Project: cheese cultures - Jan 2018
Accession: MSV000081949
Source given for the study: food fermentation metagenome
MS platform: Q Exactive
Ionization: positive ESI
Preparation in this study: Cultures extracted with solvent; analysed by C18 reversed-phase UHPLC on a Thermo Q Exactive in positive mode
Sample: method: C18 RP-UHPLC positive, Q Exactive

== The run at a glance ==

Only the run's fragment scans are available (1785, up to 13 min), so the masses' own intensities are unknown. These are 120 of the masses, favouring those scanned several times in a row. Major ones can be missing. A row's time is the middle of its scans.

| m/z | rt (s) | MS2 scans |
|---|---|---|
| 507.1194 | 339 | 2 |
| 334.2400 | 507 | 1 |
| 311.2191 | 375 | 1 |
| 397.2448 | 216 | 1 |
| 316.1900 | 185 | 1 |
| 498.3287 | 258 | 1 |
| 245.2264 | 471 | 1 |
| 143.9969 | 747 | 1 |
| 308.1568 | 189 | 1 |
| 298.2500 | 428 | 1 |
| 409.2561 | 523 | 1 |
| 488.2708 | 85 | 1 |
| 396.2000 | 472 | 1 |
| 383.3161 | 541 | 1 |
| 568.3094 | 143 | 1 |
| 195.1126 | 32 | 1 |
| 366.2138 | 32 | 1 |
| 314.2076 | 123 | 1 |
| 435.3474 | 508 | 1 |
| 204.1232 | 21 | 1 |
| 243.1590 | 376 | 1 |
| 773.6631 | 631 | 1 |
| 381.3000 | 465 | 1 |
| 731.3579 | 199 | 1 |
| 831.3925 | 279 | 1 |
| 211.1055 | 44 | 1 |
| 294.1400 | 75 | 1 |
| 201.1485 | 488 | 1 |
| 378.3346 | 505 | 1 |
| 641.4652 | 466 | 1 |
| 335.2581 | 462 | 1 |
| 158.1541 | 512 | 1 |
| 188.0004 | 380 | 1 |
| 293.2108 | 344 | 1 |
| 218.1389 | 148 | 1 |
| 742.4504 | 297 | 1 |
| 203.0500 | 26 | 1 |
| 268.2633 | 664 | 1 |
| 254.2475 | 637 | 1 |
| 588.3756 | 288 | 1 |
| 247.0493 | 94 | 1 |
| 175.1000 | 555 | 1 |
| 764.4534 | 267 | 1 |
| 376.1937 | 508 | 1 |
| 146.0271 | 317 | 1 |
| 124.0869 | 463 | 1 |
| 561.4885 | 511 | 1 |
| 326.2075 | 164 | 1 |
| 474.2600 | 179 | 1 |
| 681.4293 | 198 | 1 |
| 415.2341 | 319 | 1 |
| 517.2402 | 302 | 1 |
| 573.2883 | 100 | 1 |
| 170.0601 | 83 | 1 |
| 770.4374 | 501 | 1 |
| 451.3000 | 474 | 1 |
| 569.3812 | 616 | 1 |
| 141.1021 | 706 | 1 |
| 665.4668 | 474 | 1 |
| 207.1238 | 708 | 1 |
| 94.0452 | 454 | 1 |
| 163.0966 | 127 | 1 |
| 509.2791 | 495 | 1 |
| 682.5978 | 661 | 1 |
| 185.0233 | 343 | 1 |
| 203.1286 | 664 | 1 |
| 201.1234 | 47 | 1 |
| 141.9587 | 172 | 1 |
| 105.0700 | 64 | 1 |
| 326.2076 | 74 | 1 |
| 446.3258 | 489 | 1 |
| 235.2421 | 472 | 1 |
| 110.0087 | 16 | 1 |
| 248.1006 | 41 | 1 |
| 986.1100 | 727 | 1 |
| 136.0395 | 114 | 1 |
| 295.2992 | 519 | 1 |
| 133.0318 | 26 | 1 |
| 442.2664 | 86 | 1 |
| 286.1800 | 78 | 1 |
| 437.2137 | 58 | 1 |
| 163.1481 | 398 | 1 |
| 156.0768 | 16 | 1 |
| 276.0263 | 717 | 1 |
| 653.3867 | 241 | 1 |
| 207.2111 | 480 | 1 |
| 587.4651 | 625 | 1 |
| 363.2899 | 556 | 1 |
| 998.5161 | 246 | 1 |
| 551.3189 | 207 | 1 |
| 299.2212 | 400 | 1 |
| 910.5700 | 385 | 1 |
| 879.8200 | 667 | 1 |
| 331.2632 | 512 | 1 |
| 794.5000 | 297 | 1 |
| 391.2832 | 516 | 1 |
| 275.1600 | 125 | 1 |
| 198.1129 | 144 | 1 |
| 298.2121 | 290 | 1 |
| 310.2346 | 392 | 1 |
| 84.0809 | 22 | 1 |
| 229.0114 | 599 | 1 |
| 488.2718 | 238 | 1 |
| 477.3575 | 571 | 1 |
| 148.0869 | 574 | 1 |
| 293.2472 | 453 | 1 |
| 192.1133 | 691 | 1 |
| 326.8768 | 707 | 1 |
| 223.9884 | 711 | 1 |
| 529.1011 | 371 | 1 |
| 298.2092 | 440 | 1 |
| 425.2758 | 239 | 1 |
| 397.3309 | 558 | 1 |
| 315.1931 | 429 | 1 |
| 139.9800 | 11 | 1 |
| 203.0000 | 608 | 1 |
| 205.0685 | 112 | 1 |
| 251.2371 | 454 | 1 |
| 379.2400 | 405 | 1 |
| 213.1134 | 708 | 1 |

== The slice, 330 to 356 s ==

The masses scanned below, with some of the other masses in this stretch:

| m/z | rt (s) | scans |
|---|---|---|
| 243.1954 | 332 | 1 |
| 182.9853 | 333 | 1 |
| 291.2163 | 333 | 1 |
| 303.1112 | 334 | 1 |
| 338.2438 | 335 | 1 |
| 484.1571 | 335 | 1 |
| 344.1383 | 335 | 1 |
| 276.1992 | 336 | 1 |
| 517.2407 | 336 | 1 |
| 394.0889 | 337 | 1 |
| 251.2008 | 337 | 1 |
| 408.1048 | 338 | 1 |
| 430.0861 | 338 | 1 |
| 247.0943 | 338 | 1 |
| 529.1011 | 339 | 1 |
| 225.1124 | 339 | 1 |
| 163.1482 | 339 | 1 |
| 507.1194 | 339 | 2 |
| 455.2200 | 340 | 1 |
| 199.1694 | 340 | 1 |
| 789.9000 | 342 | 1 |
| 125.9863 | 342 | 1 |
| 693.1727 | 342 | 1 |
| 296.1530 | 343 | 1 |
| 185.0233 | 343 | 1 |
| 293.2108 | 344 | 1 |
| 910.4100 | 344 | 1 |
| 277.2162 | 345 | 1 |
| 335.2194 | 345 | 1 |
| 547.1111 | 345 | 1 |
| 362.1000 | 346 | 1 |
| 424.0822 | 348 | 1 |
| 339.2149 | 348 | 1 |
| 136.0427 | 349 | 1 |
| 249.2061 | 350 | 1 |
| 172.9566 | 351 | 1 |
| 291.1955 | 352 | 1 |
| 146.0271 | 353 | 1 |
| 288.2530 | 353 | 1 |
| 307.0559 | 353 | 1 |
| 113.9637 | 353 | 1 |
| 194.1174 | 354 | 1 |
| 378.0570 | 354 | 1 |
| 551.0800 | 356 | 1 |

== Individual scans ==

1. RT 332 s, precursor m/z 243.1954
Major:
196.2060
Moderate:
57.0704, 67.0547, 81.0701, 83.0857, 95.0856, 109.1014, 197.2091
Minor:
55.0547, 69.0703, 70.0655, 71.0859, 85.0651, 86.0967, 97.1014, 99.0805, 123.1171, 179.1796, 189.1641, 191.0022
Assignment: Tentative composition C14H27O3+.
Annotated peaks: 189.1641: C14H21+ (loss of 3 H2O); 179.1796: C13H23+ (loss of CH2O2 + H2O); 123.1171: C9H15+; 109.1014: C8H13+; 99.0805: C6H11O+; 97.1014: C7H13+; 95.0856: C7H11+; 85.0651: C5H9O+; 83.0857: C6H11+; 81.0701: C6H9+; 71.0859: C5H11+; 69.0703: C5H9+; 67.0547: C5H7+; 57.0704: C4H9+; 55.0547: C4H7+

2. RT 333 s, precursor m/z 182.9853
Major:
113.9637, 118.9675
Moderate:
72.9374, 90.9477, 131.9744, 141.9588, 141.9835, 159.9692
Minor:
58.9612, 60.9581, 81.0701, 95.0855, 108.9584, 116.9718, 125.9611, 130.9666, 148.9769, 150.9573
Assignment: Reads as inorganic or metal-containing ion.

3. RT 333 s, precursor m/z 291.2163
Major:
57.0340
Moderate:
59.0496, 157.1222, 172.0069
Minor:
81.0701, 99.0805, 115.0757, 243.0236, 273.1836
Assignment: Likely formula C15H30O5 ([M+H]+, ion C15H31O5+).
Annotated peaks: 157.1222: C9H17O2+; 115.0757: C6H11O2+; 99.0805: C6H11O+; 81.0701: C6H9+; 59.0496: C3H7O+; 57.0340: C3H5O+
Ranked candidates: C=CCOCC(C)OCC(C)OCC(C)OCC(C)O as [M+H]+ (34%); 2-[2-[2-(2-prop-2-enoxypropoxy)propoxy]propoxy]propan-1-ol, C=CCOC(C)COC(C)COC(C)COC(C)CO as [M+H]+ (12%); PPG (5), CC(O)COC(C)COC(C)COC(C)COC(C)CO as [M+H-H2O]+ (7%); not listed (47%)

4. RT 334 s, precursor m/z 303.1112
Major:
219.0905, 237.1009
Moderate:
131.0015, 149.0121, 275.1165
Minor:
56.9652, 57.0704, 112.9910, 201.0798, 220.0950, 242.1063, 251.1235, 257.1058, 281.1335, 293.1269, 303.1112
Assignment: Reads as metal adduct ion.

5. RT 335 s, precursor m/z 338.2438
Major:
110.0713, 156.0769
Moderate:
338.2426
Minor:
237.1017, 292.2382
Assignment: Tentatively 2-(dodecanoylamino)-3-(1H-imidazol-5-yl)propanoic acid, CCCCCCCCCCCC(=O)NC(Cc1cnc[nH]1)C(=O)O or a related isomer (C18H31N3O3, [M+H]+). Likely class: Carboxylic acids and derivatives.
Annotated peaks: 338.2426: C18H32N3O3+ (precursor); 292.2382: C17H30N3O+ (loss of CH2O2); 156.0769: C6H10N3O2+; 110.0713: C5H8N3+

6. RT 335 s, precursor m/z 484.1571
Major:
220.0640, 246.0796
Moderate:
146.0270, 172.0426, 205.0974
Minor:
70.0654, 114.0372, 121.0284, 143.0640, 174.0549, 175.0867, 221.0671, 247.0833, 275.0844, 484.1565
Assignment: Ranked ion formulas (unconfirmed): C21H30N3O6S2+, score 0.24.

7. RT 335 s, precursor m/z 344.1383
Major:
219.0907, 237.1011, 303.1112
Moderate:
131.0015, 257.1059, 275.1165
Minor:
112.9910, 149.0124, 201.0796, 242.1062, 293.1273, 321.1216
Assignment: Reads as metal adduct ion.

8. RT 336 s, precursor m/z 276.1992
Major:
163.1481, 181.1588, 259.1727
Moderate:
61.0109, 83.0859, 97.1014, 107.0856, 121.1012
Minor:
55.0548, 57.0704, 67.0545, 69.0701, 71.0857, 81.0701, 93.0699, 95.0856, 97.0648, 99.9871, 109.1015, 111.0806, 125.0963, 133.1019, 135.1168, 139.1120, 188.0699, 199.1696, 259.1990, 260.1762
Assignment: Ranked ion formulas (unconfirmed): C14H30NO2S+, score 0.88. If right, neutral C14H29NO2S, [M+H]+. Assuming C14H30NO2S+: assigned product ions: 259.1727 C14H27O2S+, 199.1696 C12H23O2+, 181.1588 C12H21O+, 163.1481 C12H19+, 139.1120 C9H15O+, 135.1168 C10H15+, 133.1019 C10H13+, 125.0963 C8H13O+, 121.1012 C9H13+, 111.0806 C7H11O+, 109.1015 C8H13+, 107.0856 C8H11+, 97.1014 C7H13+, 97.0648 C6H9O+, 95.0856 C7H11+, 93.0699 C7H9+, 83.0859 C6H11+, 81.0701 C6H9+, 71.0857 C5H11+, 69.0701 C5H9+, 67.0545 C5H7+, 61.0109 C2H5S+, 57.0704 C4H9+, 55.0548 C4H7+. Losses from the precursor: NH3 to 259.1727.

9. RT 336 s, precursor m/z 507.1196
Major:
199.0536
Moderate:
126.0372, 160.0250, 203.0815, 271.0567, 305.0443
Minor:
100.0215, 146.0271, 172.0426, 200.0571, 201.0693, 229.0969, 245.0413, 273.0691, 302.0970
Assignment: Likely formula C22H26N4O4S3 ([M+H]+, ion C22H27N4O4S3+).
Annotated peaks: 203.0815: C11H11N2O2+; 172.0426: C7H10NO2S+; 160.0250: C6H10NS2+; 146.0271: C5H8NO2S+; 126.0372: C6H8NS+; 100.0215: C4H6NS+

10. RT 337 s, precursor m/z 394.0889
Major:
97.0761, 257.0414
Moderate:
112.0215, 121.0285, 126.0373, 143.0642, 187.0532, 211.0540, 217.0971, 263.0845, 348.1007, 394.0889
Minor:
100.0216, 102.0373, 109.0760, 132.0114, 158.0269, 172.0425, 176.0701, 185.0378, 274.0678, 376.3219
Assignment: Likely formula C17H19N3O4S2 ([M+H]+, ion C17H20N3O4S2+).
Annotated peaks: 394.0889: C17H20N3O4S2+ (precursor); 348.1007: C16H18N3O4S+ (loss of CH2S); 274.0678: C10H16N3O2S2+; 263.0845: C13H15N2O2S+; 257.0414: C10H13N2O2S2+; 217.0971: C12H13N2O2+; 187.0532: C7H11N2O2S+; 176.0701: C10H10NO2+; 172.0425: C7H10NO2S+; 158.0269: C6H8NO2S+; 143.0642: C6H11N2S+; 132.0114: C4H6NO2S+; 126.0373: C6H8NS+; 121.0285: C7H5O2+; 112.0215: C5H6NS+; 109.0760: C6H9N2+; 102.0373: C4H8NS+; 100.0216: C4H6NS+; 97.0761: C5H9N2+

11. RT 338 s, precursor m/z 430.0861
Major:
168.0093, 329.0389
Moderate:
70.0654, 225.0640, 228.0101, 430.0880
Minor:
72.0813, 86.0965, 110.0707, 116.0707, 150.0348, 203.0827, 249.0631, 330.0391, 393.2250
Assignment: Tentative composition C18H21N3NaO4S2+. Another ion of the same compound would help confirm this.
Annotated peaks: 430.0880: C18H21N3NaO4S2+ (precursor); 329.0389: C14H14N2NaO2S2+; 249.0631: C13H10N2NaO2+; 225.0640: C11H10N2NaO2+; 168.0093: C5H7NNaO2S+; 116.0707: C5H10NO2+; 110.0707: C5H8N3+; 86.0965: C5H12N+; 72.0813: C4H10N+; 70.0654: C4H8N+

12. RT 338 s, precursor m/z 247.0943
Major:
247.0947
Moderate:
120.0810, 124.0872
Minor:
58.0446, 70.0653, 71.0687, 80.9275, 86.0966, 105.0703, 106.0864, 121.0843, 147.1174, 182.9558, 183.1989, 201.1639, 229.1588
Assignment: Low-mass fragments fit 147.1174 C11H15+, 106.0864 C4H12NO2+, 105.0703 C8H9+, 86.0966 C5H12N+, 70.0653 C4H8N+. Often a marker: 86.0966 (leucine or isoleucine immonium), 70.0653 (proline immonium); isomers are possible.

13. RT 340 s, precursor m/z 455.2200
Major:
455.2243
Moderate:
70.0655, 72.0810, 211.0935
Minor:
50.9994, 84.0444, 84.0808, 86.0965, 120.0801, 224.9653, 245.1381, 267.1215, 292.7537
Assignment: Low-mass fragments fit 86.0965 C5H12N+, 84.0808 C5H10N+, 84.0444 C4H6NO+, 72.0810 C4H10N+, 70.0655 C4H8N+. Often a marker: 86.0965 (leucine or isoleucine immonium), 84.0808 (lysine or pipecolate immonium), 84.0444 (glutamate or glutamine fragment); isomers are possible.

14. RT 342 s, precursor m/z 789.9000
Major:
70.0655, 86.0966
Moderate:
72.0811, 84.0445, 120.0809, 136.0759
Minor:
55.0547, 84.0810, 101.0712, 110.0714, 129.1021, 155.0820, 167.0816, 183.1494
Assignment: Low-mass fragments fit 167.0816 C8H11N2O2+, 136.0759 C8H10NO+, 120.0809 C8H10N+, 110.0714 C5H8N3+, 101.0712 C4H9N2O+, 86.0966 C5H12N+, 84.0810 C5H10N+, 84.0445 C4H6NO+, 72.0811 C4H10N+, 70.0655 C4H8N+. Often a marker: 136.0759 (tyrosine immonium), 120.0809 (phenylalanine immonium), 86.0966 (leucine or isoleucine immonium); isomers are possible.

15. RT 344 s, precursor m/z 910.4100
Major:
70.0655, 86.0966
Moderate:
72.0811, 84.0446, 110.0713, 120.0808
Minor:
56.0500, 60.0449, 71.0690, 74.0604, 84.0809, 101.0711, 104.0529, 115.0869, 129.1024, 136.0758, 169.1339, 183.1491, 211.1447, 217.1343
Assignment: Low-mass fragments fit 169.1339 C9H17N2O+, 136.0758 C8H10NO+, 129.1024 C6H13N2O+, 120.0808 C8H10N+, 115.0869 C5H11N2O+, 110.0713 C5H8N3+, 101.0711 C4H9N2O+, 86.0966 C5H12N+, 84.0809 C5H10N+, 84.0446 C4H6NO+, 74.0604 C3H8NO+, 72.0811 C4H10N+, 70.0655 C4H8N+, 56.0500 C3H6N+. Often a marker: 120.0808 (phenylalanine immonium), 110.0713 (histidine immonium), 86.0966 (leucine or isoleucine immonium); isomers are possible.

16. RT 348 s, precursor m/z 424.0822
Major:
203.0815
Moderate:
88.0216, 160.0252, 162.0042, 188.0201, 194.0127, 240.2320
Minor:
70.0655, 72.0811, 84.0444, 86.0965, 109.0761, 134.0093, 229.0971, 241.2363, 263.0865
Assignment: Low-mass fragments fit 86.0965 C5H12N+, 84.0444 C4H6NO+, 72.0811 C4H10N+, 70.0655 C4H8N+.

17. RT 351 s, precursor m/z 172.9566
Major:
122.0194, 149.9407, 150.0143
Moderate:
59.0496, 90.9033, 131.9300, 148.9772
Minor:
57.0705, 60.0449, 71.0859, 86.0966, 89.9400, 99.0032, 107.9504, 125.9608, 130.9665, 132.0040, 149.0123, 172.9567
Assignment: Unknown.

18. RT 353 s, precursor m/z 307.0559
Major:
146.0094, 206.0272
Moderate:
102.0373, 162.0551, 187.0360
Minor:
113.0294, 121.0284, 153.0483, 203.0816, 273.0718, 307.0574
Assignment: Tentative composition C14H15N2O2S2+.
Annotated peaks: 307.0574: C14H15N2O2S2+ (precursor); 206.0272: C10H8NO2S+; 203.0816: C11H11N2O2+; 187.0360: C7H11N2S2+; 162.0551: C9H8NO2+; 153.0483: C7H9N2S+; 146.0094: C5H8NS2+; 121.0284: C7H5O2+; 102.0373: C4H8NS+

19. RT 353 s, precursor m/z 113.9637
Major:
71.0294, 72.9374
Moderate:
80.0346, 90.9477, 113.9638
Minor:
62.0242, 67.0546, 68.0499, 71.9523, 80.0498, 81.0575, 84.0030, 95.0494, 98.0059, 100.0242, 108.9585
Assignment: Probably not a sample metabolite as such: iron adduct ion, FeC2H4NO+. This scan alone may not settle the call.

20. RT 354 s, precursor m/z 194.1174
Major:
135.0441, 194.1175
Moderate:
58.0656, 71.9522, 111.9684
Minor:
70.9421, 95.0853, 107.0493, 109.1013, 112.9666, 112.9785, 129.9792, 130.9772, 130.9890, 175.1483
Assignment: Likely formula C11H16NO2 ([M]+, ion C11H16NO2+).
Annotated peaks: 194.1175: C11H16NO2+ (precursor); 135.0441: C8H7O2+ (loss of C3H9N); 109.1013: C8H13+ (loss of C3H3NO2); 107.0493: C7H7O+ (loss of C4H9NO); 95.0853: C7H11+ (loss of C4H5NO2); 58.0656: C3H8N+
Ranked candidates for C11H16NO2 [M]+: (4-carboxyphenyl)methyl-trimethylazanium, C[N+](C)(C)Cc1ccc(C(=O)O)cc1 (48%); (3-carboxyphenyl)methyl-trimethylazanium, C[N+](C)(C)Cc1cccc(C(=O)O)c1 (3%); not listed (49%)

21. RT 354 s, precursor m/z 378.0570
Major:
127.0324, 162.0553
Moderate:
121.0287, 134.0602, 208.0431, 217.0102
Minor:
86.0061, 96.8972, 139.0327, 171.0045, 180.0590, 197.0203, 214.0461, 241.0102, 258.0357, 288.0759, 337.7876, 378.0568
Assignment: Ranked ion formulas (unconfirmed): C16H16N3O4S2+, score 0.33; C10H17N3NaO9S+, score 0.13.

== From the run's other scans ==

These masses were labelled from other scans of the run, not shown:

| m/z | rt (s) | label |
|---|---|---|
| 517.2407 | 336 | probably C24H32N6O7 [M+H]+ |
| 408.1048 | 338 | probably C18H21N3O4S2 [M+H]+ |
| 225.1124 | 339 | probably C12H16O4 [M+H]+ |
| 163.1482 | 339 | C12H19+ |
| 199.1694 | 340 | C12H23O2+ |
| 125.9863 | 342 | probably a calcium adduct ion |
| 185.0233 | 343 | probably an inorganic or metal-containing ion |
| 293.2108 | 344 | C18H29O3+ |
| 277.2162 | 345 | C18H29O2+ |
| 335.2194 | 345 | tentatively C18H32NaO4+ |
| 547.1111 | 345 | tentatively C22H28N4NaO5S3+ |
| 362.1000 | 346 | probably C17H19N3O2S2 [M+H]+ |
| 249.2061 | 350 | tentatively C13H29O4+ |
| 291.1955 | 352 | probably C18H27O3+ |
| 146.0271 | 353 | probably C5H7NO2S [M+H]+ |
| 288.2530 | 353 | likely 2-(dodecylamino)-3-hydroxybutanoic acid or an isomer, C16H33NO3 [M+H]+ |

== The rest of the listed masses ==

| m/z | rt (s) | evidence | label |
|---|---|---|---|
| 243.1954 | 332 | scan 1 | tentatively C14H27O3+ |
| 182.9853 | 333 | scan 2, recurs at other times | probably an inorganic or metal-containing ion (perhaps background, or a peak's tail) |
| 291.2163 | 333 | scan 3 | probably C15H30O5 [M+H]+ |
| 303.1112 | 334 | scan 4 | probably a metal adduct ion |
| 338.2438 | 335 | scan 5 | tentatively 2-(dodecanoylamino)-3-(1H-imidazol-5-yl)propanoic acid or an isomer, C18H31N3O3 [M+H]+ |
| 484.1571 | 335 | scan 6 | unknown |
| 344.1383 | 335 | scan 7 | probably a metal adduct ion |
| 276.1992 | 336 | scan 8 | unknown |
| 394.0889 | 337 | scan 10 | probably C17H19N3O4S2 [M+H]+ |
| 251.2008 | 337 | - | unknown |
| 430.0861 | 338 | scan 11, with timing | probably [M+Na]+ of the molecule that gives 408.1048 (C18H21N3O4S2) |
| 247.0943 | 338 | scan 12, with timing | probably [M+Na]+ of the molecule that gives 225.1124 (C12H16O4) |
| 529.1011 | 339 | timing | probably [M+Na]+ of the molecule that gives 507.1194 (C22H26N4O4S3) |
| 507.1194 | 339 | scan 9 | probably C22H26N4O4S3 [M+H]+ |
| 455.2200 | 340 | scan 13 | unknown |
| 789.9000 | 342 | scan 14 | unknown |
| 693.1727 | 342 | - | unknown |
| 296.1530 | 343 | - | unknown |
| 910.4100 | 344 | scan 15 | unknown |
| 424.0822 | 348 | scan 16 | unknown |
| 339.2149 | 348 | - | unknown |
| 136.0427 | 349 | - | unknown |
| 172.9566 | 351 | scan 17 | unknown |
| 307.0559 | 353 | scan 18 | tentatively C14H15N2O2S2+ |
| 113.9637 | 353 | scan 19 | probably an iron adduct ion |
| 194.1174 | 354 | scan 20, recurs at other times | probably C11H16NO2 [M]+ (perhaps background, or a peak's tail) |
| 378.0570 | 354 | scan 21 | unknown |
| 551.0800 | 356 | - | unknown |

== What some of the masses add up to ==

- At 338 s, 2 masses probably come from one molecule, C18H21N3O4S2: 408.1048 [M+H]+ and 430.0861 [M+Na]+.
- At 339 s, 2 masses probably come from one molecule, C12H16O4: 225.1124 [M+H]+ and 247.0943 [M+Na]+.
- At 339 s, 2 masses probably come from one molecule, C22H26N4O4S3: 507.1194 [M+H]+ and 529.1011 [M+Na]+.